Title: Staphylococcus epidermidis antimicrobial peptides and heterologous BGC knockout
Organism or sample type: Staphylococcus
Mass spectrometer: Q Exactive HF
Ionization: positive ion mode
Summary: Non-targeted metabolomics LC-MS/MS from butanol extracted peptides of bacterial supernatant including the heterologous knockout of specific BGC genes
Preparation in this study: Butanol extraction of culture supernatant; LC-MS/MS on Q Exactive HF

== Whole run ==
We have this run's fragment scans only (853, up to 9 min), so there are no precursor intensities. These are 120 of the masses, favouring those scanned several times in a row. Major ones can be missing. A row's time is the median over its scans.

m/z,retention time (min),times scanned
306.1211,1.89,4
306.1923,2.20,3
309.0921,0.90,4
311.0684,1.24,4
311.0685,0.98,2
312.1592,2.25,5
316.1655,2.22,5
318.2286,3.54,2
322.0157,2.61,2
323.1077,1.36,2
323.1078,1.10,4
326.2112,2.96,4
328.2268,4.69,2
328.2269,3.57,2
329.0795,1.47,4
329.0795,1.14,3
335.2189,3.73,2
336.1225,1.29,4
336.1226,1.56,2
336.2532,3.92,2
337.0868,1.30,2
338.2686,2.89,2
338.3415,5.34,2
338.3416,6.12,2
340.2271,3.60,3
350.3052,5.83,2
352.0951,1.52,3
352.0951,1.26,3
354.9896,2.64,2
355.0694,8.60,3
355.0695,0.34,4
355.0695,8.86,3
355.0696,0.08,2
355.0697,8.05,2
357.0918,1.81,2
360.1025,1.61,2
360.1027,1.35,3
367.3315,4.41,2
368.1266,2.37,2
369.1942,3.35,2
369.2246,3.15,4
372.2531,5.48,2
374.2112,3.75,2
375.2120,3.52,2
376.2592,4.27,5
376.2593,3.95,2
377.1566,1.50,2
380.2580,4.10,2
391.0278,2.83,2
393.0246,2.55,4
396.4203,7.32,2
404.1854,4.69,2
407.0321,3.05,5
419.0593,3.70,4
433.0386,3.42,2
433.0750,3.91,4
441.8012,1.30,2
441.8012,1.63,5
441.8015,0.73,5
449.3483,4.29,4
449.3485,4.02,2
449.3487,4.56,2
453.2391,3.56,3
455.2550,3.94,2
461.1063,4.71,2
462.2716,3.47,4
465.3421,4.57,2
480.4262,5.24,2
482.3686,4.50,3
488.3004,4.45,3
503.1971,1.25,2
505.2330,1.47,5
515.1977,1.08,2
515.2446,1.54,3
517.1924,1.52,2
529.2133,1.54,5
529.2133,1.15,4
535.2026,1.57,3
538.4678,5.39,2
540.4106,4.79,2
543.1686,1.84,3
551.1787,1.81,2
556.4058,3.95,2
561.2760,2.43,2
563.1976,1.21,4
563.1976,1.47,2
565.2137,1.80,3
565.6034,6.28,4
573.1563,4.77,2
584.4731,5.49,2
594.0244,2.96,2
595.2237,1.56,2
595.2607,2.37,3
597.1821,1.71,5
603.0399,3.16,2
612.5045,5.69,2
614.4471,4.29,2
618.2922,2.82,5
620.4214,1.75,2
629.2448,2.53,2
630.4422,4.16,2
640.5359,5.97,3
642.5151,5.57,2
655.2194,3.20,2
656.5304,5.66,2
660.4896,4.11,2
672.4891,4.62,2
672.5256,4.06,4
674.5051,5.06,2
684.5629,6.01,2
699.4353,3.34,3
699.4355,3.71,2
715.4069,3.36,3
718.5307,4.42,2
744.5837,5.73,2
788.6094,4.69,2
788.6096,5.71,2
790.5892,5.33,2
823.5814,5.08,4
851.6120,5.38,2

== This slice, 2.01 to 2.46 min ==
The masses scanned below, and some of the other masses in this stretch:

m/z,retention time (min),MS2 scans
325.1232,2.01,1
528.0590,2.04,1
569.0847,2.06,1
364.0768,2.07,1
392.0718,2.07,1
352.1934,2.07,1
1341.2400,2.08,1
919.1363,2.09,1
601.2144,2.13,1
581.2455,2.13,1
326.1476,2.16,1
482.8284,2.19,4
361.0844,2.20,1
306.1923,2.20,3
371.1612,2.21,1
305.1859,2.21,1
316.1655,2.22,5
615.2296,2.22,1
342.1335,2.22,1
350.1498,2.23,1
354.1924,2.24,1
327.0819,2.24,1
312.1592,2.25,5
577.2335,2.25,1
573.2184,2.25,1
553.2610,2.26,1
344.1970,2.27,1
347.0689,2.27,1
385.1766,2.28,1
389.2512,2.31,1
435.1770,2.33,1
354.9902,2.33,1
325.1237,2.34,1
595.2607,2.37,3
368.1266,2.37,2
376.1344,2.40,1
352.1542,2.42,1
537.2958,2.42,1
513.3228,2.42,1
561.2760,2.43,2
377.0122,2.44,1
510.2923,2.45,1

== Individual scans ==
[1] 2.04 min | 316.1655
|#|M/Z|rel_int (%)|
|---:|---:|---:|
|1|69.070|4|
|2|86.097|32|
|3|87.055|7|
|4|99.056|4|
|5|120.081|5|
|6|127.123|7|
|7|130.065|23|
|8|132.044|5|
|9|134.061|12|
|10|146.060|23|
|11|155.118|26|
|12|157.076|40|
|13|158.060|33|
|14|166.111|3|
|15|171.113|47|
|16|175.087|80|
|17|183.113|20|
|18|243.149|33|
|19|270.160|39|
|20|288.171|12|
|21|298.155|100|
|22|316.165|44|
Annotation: Level 2: C17H21N3O3 | [M+H]+ | C(C(C)C)C1NC(=O)C2CC3(O)c4ccccc4NC3N2C1=O No standard was run, so an isomer is possible.
Peak assignments: 86.097 C5H12N+; 120.081 C8H10N+ (C9H12N2O3 lost); 127.123 C7H15N2+ (C10H7NO3 lost); 130.065 C9H8N+ (C8H14N2O3 lost); 132.044 C8H6NO+ (C9H16N2O2 lost); 134.061 C8H8NO+ (C9H14N2O2 lost); 146.060 C9H8NO+ (C8H14N2O2 lost); 155.118 C8H15N2O+ (C9H7NO2 lost); 157.076 C10H9N2+ (C7H13NO3 lost); 158.060 C10H8NO+ (C7H14N2O2 lost); 171.113 C8H15N2O2+ (C9H7NO lost); 175.087 C10H11N2O+ (C7H11NO2 lost); 183.113 C9H15N2O2+ (C8H7NO lost); 243.149 C15H19N2O+ (C2H3NO2 lost); 288.171 C16H22N3O2+ (CO lost); 298.155 C17H20N3O2+ (H2O lost); 316.165 C17H22N3O3+ precursor

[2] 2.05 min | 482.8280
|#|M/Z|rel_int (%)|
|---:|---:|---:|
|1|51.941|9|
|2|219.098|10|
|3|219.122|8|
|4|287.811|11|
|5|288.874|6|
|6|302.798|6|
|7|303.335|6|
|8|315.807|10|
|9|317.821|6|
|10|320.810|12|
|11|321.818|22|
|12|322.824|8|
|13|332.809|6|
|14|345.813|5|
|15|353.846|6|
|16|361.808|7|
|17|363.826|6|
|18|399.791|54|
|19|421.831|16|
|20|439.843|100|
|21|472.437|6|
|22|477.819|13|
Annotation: Likely inorganic or metal-containing ion.

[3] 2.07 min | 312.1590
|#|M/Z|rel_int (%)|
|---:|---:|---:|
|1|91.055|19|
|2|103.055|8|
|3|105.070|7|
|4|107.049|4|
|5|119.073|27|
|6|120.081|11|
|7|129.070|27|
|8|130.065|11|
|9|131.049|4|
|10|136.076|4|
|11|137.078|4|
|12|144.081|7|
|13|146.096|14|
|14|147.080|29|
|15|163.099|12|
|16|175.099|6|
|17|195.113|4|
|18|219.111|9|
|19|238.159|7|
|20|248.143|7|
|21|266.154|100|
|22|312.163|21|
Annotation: Ion C19H22NO3+, likely [M+H]+ of C19H21NO3; structure open.
Peak assignments: 91.055 C7H7+; 103.055 C8H7+; 105.070 C8H9+; 107.049 C7H7O+; 119.073 C8H9N+•; 120.081 C8H10N+ (C11H12O3 lost); 129.070 C10H9+ (C9H13NO3 lost); 130.065 C9H8N+ (C10H14O3 lost); 136.076 C8H10NO+ (C11H12O2 lost); 144.081 C10H10N+ (C9H12O3 lost); 146.096 C10H12N+ (C9H10O3 lost); 147.080 C10H11O+ (C9H11NO2 lost); 163.099 C10H13NO+•; 238.159 C17H20N+ (C2H2O3 lost); 266.154 C18H20NO+ (CH2O2 lost); 312.163 C19H22NO3+ precursor

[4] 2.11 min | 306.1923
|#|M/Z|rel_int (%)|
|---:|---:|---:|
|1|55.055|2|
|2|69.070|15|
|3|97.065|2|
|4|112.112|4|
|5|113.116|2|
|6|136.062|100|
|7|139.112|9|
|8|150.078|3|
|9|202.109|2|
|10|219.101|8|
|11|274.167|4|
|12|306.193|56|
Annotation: Ranked ion formulas (unconfirmed): C15H24N5O2+ 0.67. If right, neutral C15H23N5O2, [M+H]+. Under C15H24N5O2+: assigned product ions: 139.112 C9H15O+, 136.062 C5H6N5+, 112.112 C7H14N+, 69.070 C5H9+. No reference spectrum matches.

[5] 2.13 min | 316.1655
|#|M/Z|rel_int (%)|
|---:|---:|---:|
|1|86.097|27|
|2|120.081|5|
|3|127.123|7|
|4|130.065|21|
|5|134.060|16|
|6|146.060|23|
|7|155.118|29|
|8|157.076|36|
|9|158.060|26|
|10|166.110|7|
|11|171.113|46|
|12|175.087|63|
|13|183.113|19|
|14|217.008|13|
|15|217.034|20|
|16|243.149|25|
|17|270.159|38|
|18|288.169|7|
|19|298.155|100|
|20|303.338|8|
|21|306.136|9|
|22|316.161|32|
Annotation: Level 2: C17H21N3O3 | [M+H]+ | CC(C)CC1NC(=O)C2CC3(O)c4ccccc4NC3N2C1=O Isomers are not excluded.
Peak assignments: 86.097 C5H12N+; 120.081 C8H10N+ (C9H12N2O3 lost); 127.123 C7H15N2+ (C10H7NO3 lost); 130.065 C9H8N+ (C8H14N2O3 lost); 134.060 C8H8NO+ (C9H14N2O2 lost); 146.060 C9H8NO+ (C8H14N2O2 lost); 155.118 C8H15N2O+ (C9H7NO2 lost); 157.076 C10H9N2+ (C7H13NO3 lost); 158.060 C10H8NO+ (C7H14N2O2 lost); 171.113 C8H15N2O2+ (C9H7NO lost); 175.087 C10H11N2O+ (C7H11NO2 lost); 183.113 C9H15N2O2+ (C8H7NO lost); 243.149 C15H19N2O+ (C2H3NO2 lost); 298.155 C17H20N3O2+ (H2O lost)

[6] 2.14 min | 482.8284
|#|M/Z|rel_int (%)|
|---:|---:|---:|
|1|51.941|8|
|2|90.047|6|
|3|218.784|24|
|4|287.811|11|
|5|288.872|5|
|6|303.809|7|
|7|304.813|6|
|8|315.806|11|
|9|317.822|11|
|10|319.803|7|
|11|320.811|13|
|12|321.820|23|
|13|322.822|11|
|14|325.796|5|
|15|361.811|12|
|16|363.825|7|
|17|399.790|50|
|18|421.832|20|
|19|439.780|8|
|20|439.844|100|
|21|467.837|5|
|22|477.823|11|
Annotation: Likely inorganic or metal-containing ion.

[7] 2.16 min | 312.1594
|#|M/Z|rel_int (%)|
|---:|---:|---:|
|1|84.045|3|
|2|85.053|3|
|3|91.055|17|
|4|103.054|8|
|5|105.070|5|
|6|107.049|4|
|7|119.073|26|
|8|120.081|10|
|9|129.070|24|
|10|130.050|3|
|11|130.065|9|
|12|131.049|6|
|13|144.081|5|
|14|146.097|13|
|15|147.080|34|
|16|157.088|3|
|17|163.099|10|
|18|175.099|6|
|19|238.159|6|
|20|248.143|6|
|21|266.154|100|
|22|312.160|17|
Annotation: Ion C19H22NO3+, likely [M+H]+ of C19H21NO3; structure open.
Peak assignments: 91.055 C7H7+; 103.054 C8H7+; 105.070 C8H9+; 107.049 C7H7O+; 119.073 C8H9N+•; 120.081 C8H10N+ (C11H12O3 lost); 129.070 C10H9+ (C9H13NO3 lost); 130.065 C9H8N+ (C10H14O3 lost); 131.049 C9H7O+ (C10H15NO2 lost); 144.081 C10H10N+ (C9H12O3 lost); 146.097 C10H12N+ (C9H10O3 lost); 147.080 C10H11O+ (C9H11NO2 lost); 238.159 C17H20N+ (C2H2O3 lost); 266.154 C18H20NO+ (CH2O2 lost); 312.160 C19H22NO3+ precursor

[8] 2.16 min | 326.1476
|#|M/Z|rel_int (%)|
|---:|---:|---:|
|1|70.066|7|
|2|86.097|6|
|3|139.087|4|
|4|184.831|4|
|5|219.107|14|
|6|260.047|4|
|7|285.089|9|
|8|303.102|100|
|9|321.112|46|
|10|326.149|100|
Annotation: Fragments with one fitting formula: 86.097 C5H12N+, 70.066 C4H8N+. No formula scored well. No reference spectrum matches.

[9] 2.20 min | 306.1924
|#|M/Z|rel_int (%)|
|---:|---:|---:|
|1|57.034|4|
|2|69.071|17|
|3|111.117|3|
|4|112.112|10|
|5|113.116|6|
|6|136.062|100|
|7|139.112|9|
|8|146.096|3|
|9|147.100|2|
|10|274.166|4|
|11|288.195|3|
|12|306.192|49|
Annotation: Ranked ion formulas (unconfirmed): C15H24N5O2+ 0.59. If right, neutral C15H23N5O2, [M+H]+. Under C15H24N5O2+: peaks explained: 139.112 C9H15O+, 136.062 C5H6N5+, 112.112 C7H14N+, 69.071 C5H9+. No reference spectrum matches.

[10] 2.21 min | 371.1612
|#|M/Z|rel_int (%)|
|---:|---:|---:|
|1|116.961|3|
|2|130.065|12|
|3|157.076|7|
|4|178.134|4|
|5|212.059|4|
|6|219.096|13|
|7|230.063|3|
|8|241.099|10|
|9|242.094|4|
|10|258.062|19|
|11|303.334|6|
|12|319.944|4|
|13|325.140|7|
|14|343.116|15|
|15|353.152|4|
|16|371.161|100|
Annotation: Ion formula probably C21H19N6O+. This scan alone may not settle the call.

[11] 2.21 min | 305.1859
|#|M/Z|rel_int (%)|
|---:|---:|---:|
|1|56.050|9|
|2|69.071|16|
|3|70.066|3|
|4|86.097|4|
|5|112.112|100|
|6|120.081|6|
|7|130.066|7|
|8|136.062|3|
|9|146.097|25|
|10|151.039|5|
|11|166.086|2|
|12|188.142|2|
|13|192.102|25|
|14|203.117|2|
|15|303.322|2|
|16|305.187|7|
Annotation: Ion formula probably C17H25N2O3+.
Structure candidates, most likely first: Ethylaminobenzylmethylcarbonyl group, CCCCC(C(=O)O)N1CCNC(Cc2ccccc2)C1=O as [M+H]+, p=0.22; CC(C)CC(NCCNC(Cc1ccccc1)C(=O)O)C(=O)O as [M+H-H2O]+ (in silico), p=0.04; other, p=0.74
Peak assignments: 56.050 C3H6N+; 69.071 C5H9+; 112.112 C7H14N+ (C10H11NO3 lost); 120.081 C8H10N+ (C9H15NO3 lost); 130.066 C9H8N+ (C8H17NO3 lost); 146.097 C10H12N+ (C7H13NO3 lost); 151.039 C8H7O3+ (C9H18N2 lost); 192.102 C11H14NO2+ (C6H11NO lost); 305.187 C17H25N2O3+ precursor

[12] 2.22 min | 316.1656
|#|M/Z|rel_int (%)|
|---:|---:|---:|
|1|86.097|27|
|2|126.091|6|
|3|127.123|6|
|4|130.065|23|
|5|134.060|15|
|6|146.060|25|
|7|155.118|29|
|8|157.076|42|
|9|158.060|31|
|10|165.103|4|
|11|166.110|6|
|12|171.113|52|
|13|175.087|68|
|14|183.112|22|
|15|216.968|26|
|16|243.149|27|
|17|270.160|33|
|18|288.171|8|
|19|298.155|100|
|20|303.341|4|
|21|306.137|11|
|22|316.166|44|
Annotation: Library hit: CC(C)CC1NC(=O)C2CC3(O)c4ccccc4NC3N2C1=O; C17H21N3O3; [M+H]+. Stereochemistry is not determined.
Peak assignments: 86.097 C5H12N+; 126.091 C7H12NO+ (C10H10N2O2 lost); 127.123 C7H15N2+ (C10H7NO3 lost); 130.065 C9H8N+ (C8H14N2O3 lost); 134.060 C8H8NO+ (C9H14N2O2 lost); 146.060 C9H8NO+ (C8H14N2O2 lost); 155.118 C8H15N2O+ (C9H7NO2 lost); 157.076 C10H9N2+ (C7H13NO3 lost); 158.060 C10H8NO+ (C7H14N2O2 lost); 165.103 C9H13N2O+ (C8H9NO2 lost); 171.113 C8H15N2O2+ (C9H7NO lost); 175.087 C10H11N2O+ (C7H11NO2 lost); 183.112 C9H15N2O2+ (C8H7NO lost); 243.149 C15H19N2O+ (C2H3NO2 lost); 270.160 C16H20N3O+ (CH2O2 lost); 288.171 C16H22N3O2+ (CO lost); 298.155 C17H20N3O2+ (H2O lost); 316.166 C17H22N3O3+ precursor

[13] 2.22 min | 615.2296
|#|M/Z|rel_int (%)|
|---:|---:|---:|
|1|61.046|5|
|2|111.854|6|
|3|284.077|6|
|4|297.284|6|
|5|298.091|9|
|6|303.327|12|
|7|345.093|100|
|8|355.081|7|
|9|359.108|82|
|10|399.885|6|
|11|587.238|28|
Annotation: Neutral losses: CO to 587.238. Ranked ion formulas (unconfirmed): C29H35N4O11+ 0.09. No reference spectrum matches.

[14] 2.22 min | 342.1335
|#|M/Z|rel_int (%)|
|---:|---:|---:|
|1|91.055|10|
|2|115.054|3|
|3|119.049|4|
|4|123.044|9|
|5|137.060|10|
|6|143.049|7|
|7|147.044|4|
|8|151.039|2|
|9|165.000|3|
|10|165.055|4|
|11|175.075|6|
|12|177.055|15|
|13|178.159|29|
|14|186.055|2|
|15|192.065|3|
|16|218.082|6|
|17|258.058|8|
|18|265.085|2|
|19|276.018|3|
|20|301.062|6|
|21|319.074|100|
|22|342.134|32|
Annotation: Fragments with one fitting formula: 143.049 C10H7O+, 123.044 C7H7O2+, 91.055 C7H7+. No formula scored well. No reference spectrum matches.

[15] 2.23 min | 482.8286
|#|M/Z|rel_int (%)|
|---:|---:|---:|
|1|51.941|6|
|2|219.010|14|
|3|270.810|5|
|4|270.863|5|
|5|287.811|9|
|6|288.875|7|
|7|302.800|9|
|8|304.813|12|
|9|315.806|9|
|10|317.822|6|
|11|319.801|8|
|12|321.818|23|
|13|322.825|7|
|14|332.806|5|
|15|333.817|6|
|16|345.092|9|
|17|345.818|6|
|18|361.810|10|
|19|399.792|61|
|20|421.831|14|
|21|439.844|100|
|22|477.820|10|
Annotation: Likely inorganic or metal-containing ion.

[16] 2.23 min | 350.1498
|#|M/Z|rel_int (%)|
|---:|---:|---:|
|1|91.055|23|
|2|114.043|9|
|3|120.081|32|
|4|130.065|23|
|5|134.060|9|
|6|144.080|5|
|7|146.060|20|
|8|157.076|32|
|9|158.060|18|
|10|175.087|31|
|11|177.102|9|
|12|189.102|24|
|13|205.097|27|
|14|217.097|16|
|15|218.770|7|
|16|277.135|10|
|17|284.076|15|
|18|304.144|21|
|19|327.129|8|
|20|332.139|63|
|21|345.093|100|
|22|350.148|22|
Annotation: Ion C20H20N3O3+, likely [M+H]+ of C20H19N3O3; structure open.
Structure candidates for C20H19N3O3 [M+H]+, most likely first: O=C1NC(Cc2ccccc2)C(=O)N2C1CC1(O)c3ccccc3NC21, p=0.44; other, p=0.56
Peak assignments: 91.055 C7H7+; 120.081 C8H10N+; 130.065 C9H8N+; 134.060 C8H8NO+; 144.080 C10H10N+; 146.060 C9H8NO+; 157.076 C10H9N2+ (C10H11NO3 lost); 158.060 C10H8NO+ (C10H12N2O2 lost); 175.087 C10H11N2O+ (C10H9NO2 lost); 177.102 C10H13N2O+ (C10H7NO2 lost); 189.102 C11H13N2O+ (C9H7NO2 lost); 205.097 C11H13N2O2+ (C9H7NO lost); 217.097 C12H13N2O2+ (C8H7NO lost); 277.135 C18H17N2O+ (C2H3NO2 lost); 304.144 C19H18N3O+ (CH2O2 lost); 350.148 C20H20N3O3+ precursor

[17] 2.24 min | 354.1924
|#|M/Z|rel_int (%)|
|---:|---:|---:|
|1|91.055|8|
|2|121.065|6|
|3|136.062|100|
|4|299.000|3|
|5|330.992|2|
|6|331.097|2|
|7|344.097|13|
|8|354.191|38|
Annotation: Ranked ion formulas (unconfirmed): C19H24N5O2+ 0.71. If right, neutral C19H23N5O2, [M+H]+. Under C19H24N5O2+: assigned product ions: 136.062 C5H6N5+, 121.065 C8H9O+, 91.055 C7H7+. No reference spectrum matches.

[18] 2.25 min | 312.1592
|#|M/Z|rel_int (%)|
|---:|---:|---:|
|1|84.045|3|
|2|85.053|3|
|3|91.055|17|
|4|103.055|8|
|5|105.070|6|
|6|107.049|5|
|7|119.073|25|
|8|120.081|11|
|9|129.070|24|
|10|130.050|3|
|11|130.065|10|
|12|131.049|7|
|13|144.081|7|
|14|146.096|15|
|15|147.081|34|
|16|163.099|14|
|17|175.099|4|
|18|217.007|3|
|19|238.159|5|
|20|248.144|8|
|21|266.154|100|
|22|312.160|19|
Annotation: Ion C19H22NO3+, likely [M+H]+ of C19H21NO3; structure open.
Peak assignments: 91.055 C7H7+; 103.055 C8H7+; 105.070 C8H9+; 107.049 C7H7O+; 119.073 C8H9N+•; 120.081 C8H10N+ (C11H12O3 lost); 129.070 C10H9+ (C9H13NO3 lost); 130.065 C9H8N+ (C10H14O3 lost); 131.049 C9H7O+ (C10H15NO2 lost); 144.081 C10H10N+ (C9H12O3 lost); 146.096 C10H12N+ (C9H10O3 lost); 147.081 C10H11O+ (C9H11NO2 lost); 163.099 C10H13NO+•; 238.159 C17H20N+ (C2H2O3 lost); 248.144 C18H18N+ (CH2O2 + H2O lost); 266.154 C18H20NO+ (CH2O2 lost); 312.160 C19H22NO3+ precursor

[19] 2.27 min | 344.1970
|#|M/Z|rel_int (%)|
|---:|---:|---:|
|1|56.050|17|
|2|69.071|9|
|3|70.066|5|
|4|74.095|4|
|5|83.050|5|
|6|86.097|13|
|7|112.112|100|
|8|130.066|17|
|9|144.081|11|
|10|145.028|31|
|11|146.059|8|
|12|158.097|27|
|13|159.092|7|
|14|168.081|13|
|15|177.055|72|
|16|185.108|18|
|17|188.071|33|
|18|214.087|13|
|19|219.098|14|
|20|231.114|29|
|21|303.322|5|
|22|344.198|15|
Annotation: Ion C19H26N3O3+, likely [M+H]+ of C19H25N3O3; structure open.
Peak assignments: 56.050 C3H6N+; 69.071 C5H9+; 70.066 C4H8N+; 83.050 C5H7O+; 86.097 C5H12N+; 112.112 C7H14N+; 130.066 C9H8N+; 144.081 C10H10N+; 145.028 C9H5O2+ (C10H21N3O lost); 158.097 C11H12N+ (C8H14N2O3 lost); 159.092 C10H11N2+ (C9H15NO3 lost); 168.081 C12H10N+ (C7H16N2O3 lost); 177.055 C10H9O3+ (C9H17N3 lost); 185.108 C12H13N2+ (C7H13NO3 lost); 188.071 C11H10NO2+ (C8H16N2O lost); 214.087 C13H12NO2+ (C6H14N2O lost); 231.114 C13H15N2O2+ (C6H11NO lost); 344.198 C19H26N3O3+ precursor

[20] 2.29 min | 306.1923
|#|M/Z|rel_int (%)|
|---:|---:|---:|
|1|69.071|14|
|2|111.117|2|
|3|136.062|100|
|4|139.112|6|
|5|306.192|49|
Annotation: Ranked ion formulas (unconfirmed): C15H24N5O2+ 0.71. If right, neutral C15H23N5O2, [M+H]+. Under C15H24N5O2+: assigned product ions: 139.112 C9H15O+, 136.062 C5H6N5+, 69.071 C5H9+. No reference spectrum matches.

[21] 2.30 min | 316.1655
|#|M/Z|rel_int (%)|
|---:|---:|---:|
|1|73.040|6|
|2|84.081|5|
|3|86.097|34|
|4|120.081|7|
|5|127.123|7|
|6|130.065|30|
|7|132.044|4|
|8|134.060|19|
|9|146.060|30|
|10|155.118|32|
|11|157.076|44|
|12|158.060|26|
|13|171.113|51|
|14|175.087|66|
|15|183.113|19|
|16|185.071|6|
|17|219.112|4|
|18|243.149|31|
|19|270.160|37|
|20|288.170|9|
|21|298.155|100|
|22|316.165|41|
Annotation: C17H21N3O3, [M+H]+, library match (level 2). SMILES CC(C)CC1NC(=O)C2CC3(O)c4ccccc4NC3N2C1=O No standard was run, so an isomer is possible.
Peak assignments: 73.040 C2H5N2O+; 84.081 C5H10N+; 86.097 C5H12N+; 120.081 C8H10N+ (C9H12N2O3 lost); 127.123 C7H15N2+ (C10H7NO3 lost); 130.065 C9H8N+ (C8H14N2O3 lost); 132.044 C8H6NO+ (C9H16N2O2 lost); 134.060 C8H8NO+ (C9H14N2O2 lost); 146.060 C9H8NO+ (C8H14N2O2 lost); 155.118 C8H15N2O+ (C9H7NO2 lost); 157.076 C10H9N2+ (C7H13NO3 lost); 158.060 C10H8NO+ (C7H14N2O2 lost); 171.113 C8H15N2O2+ (C9H7NO lost); 175.087 C10H11N2O+ (C7H11NO2 lost); 183.113 C9H15N2O2+ (C8H7NO lost); 185.071 C11H9N2O+ (C6H13NO2 lost); 243.149 C15H19N2O+ (C2H3NO2 lost); 270.160 C16H20N3O+ (CH2O2 lost); 288.170 C16H22N3O2+ (CO lost); 316.165 C17H22N3O3+ precursor

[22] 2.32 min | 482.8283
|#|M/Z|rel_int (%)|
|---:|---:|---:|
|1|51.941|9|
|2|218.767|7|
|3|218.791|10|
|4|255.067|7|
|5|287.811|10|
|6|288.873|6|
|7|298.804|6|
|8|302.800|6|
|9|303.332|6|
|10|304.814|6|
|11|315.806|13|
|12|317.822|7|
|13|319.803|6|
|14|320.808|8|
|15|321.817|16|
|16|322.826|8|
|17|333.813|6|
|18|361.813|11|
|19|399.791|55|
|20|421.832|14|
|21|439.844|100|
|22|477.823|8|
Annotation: Likely inorganic or metal-containing ion.

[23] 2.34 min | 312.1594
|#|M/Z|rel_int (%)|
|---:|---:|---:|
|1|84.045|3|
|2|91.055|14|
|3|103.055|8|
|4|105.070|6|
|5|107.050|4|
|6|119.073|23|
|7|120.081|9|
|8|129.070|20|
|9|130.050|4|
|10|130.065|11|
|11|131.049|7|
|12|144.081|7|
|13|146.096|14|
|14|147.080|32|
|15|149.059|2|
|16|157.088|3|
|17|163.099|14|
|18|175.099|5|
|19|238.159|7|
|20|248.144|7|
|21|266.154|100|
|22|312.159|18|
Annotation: Ion C19H22NO3+, likely [M+H]+ of C19H21NO3; structure open.
Peak assignments: 91.055 C7H7+; 103.055 C8H7+; 105.070 C8H9+; 107.050 C7H7O+; 119.073 C8H9N+•; 120.081 C8H10N+ (C11H12O3 lost); 129.070 C10H9+ (C9H13NO3 lost); 130.065 C9H8N+ (C10H14O3 lost); 131.049 C9H7O+ (C10H15NO2 lost); 144.081 C10H10N+ (C9H12O3 lost); 146.096 C10H12N+ (C9H10O3 lost); 147.080 C10H11O+ (C9H11NO2 lost); 163.099 C10H13NO+•; 238.159 C17H20N+ (C2H2O3 lost); 248.144 C18H18N+ (CH2O2 + H2O lost); 266.154 C18H20NO+ (CH2O2 lost); 312.159 C19H22NO3+ precursor

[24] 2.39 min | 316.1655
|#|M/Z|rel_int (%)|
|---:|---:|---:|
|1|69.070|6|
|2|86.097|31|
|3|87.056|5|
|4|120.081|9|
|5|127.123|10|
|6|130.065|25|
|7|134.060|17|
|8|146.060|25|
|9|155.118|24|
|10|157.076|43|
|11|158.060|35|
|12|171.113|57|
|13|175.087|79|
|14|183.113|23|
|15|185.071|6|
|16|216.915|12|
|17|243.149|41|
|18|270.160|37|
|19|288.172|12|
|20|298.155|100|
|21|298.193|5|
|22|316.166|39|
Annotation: Level 2: C17H21N3O3 | [M+H]+ | CC(C)CC1NC(=O)C2CC3(O)c4ccccc4NC3N2C1=O Regioisomers cannot be ruled out by MS2.
Peak assignments: 86.097 C5H12N+; 120.081 C8H10N+ (C9H12N2O3 lost); 127.123 C7H15N2+ (C10H7NO3 lost); 130.065 C9H8N+ (C8H14N2O3 lost); 134.060 C8H8NO+ (C9H14N2O2 lost); 146.060 C9H8NO+ (C8H14N2O2 lost); 155.118 C8H15N2O+ (C9H7NO2 lost); 157.076 C10H9N2+ (C7H13NO3 lost); 158.060 C10H8NO+ (C7H14N2O2 lost); 171.113 C8H15N2O2+ (C9H7NO lost); 175.087 C10H11N2O+ (C7H11NO2 lost); 183.113 C9H15N2O2+ (C8H7NO lost); 185.071 C11H9N2O+ (C6H13NO2 lost); 243.149 C15H19N2O+ (C2H3NO2 lost); 288.172 C16H22N3O2+ (CO lost); 298.155 C17H20N3O2+ (H2O lost); 316.166 C17H22N3O3+ precursor

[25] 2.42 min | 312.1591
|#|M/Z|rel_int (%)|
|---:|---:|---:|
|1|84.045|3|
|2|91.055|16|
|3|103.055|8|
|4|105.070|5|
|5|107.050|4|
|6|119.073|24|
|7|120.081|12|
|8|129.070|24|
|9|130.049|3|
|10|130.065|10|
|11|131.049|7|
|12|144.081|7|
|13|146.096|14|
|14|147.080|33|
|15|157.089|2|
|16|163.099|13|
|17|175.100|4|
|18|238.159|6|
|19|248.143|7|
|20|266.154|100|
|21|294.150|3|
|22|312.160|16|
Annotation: Ion C19H22NO3+, likely [M+H]+ of C19H21NO3; structure open.
Peak assignments: 91.055 C7H7+; 103.055 C8H7+; 105.070 C8H9+; 119.073 C8H9N+•; 120.081 C8H10N+ (C11H12O3 lost); 129.070 C10H9+ (C9H13NO3 lost); 130.065 C9H8N+ (C10H14O3 lost); 131.049 C9H7O+ (C10H15NO2 lost); 144.081 C10H10N+ (C9H12O3 lost); 146.096 C10H12N+ (C9H10O3 lost); 147.080 C10H11O+ (C9H11NO2 lost); 163.099 C10H13NO+•; 238.159 C17H20N+ (C2H2O3 lost); 248.143 C18H18N+ (CH2O2 + H2O lost); 266.154 C18H20NO+ (CH2O2 lost); 312.160 C19H22NO3+ precursor

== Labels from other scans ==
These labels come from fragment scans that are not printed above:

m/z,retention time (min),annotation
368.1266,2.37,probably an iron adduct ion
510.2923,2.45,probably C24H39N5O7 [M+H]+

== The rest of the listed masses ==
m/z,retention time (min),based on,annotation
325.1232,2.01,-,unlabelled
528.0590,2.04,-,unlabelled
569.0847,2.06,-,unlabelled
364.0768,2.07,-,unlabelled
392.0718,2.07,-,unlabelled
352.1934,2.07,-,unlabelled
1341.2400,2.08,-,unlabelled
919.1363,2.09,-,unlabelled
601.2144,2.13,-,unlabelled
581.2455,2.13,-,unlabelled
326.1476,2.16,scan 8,unlabelled
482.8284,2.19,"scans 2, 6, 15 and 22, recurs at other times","probably an inorganic or metal-containing ion (perhaps background, or a peak's tail)"
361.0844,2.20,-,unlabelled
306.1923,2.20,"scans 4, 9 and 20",unlabelled
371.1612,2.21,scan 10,tentatively C21H19N6O+
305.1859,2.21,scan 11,tentatively C17H25N2O3+
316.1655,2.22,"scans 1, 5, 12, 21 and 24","putatively CC(C)CC1NC(=O)C2CC3(O)c4ccccc4NC3N2C1=O or an isomer, C17H21N3O3 [M+H]+"
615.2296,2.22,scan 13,unlabelled
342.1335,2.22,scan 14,unlabelled
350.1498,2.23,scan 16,probably C20H19N3O3 [M+H]+
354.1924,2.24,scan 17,unlabelled
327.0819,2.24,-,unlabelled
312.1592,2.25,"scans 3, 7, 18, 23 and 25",probably C19H21NO3 [M+H]+
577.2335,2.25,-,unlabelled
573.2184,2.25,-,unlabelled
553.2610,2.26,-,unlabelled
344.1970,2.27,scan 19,probably C19H25N3O3 [M+H]+
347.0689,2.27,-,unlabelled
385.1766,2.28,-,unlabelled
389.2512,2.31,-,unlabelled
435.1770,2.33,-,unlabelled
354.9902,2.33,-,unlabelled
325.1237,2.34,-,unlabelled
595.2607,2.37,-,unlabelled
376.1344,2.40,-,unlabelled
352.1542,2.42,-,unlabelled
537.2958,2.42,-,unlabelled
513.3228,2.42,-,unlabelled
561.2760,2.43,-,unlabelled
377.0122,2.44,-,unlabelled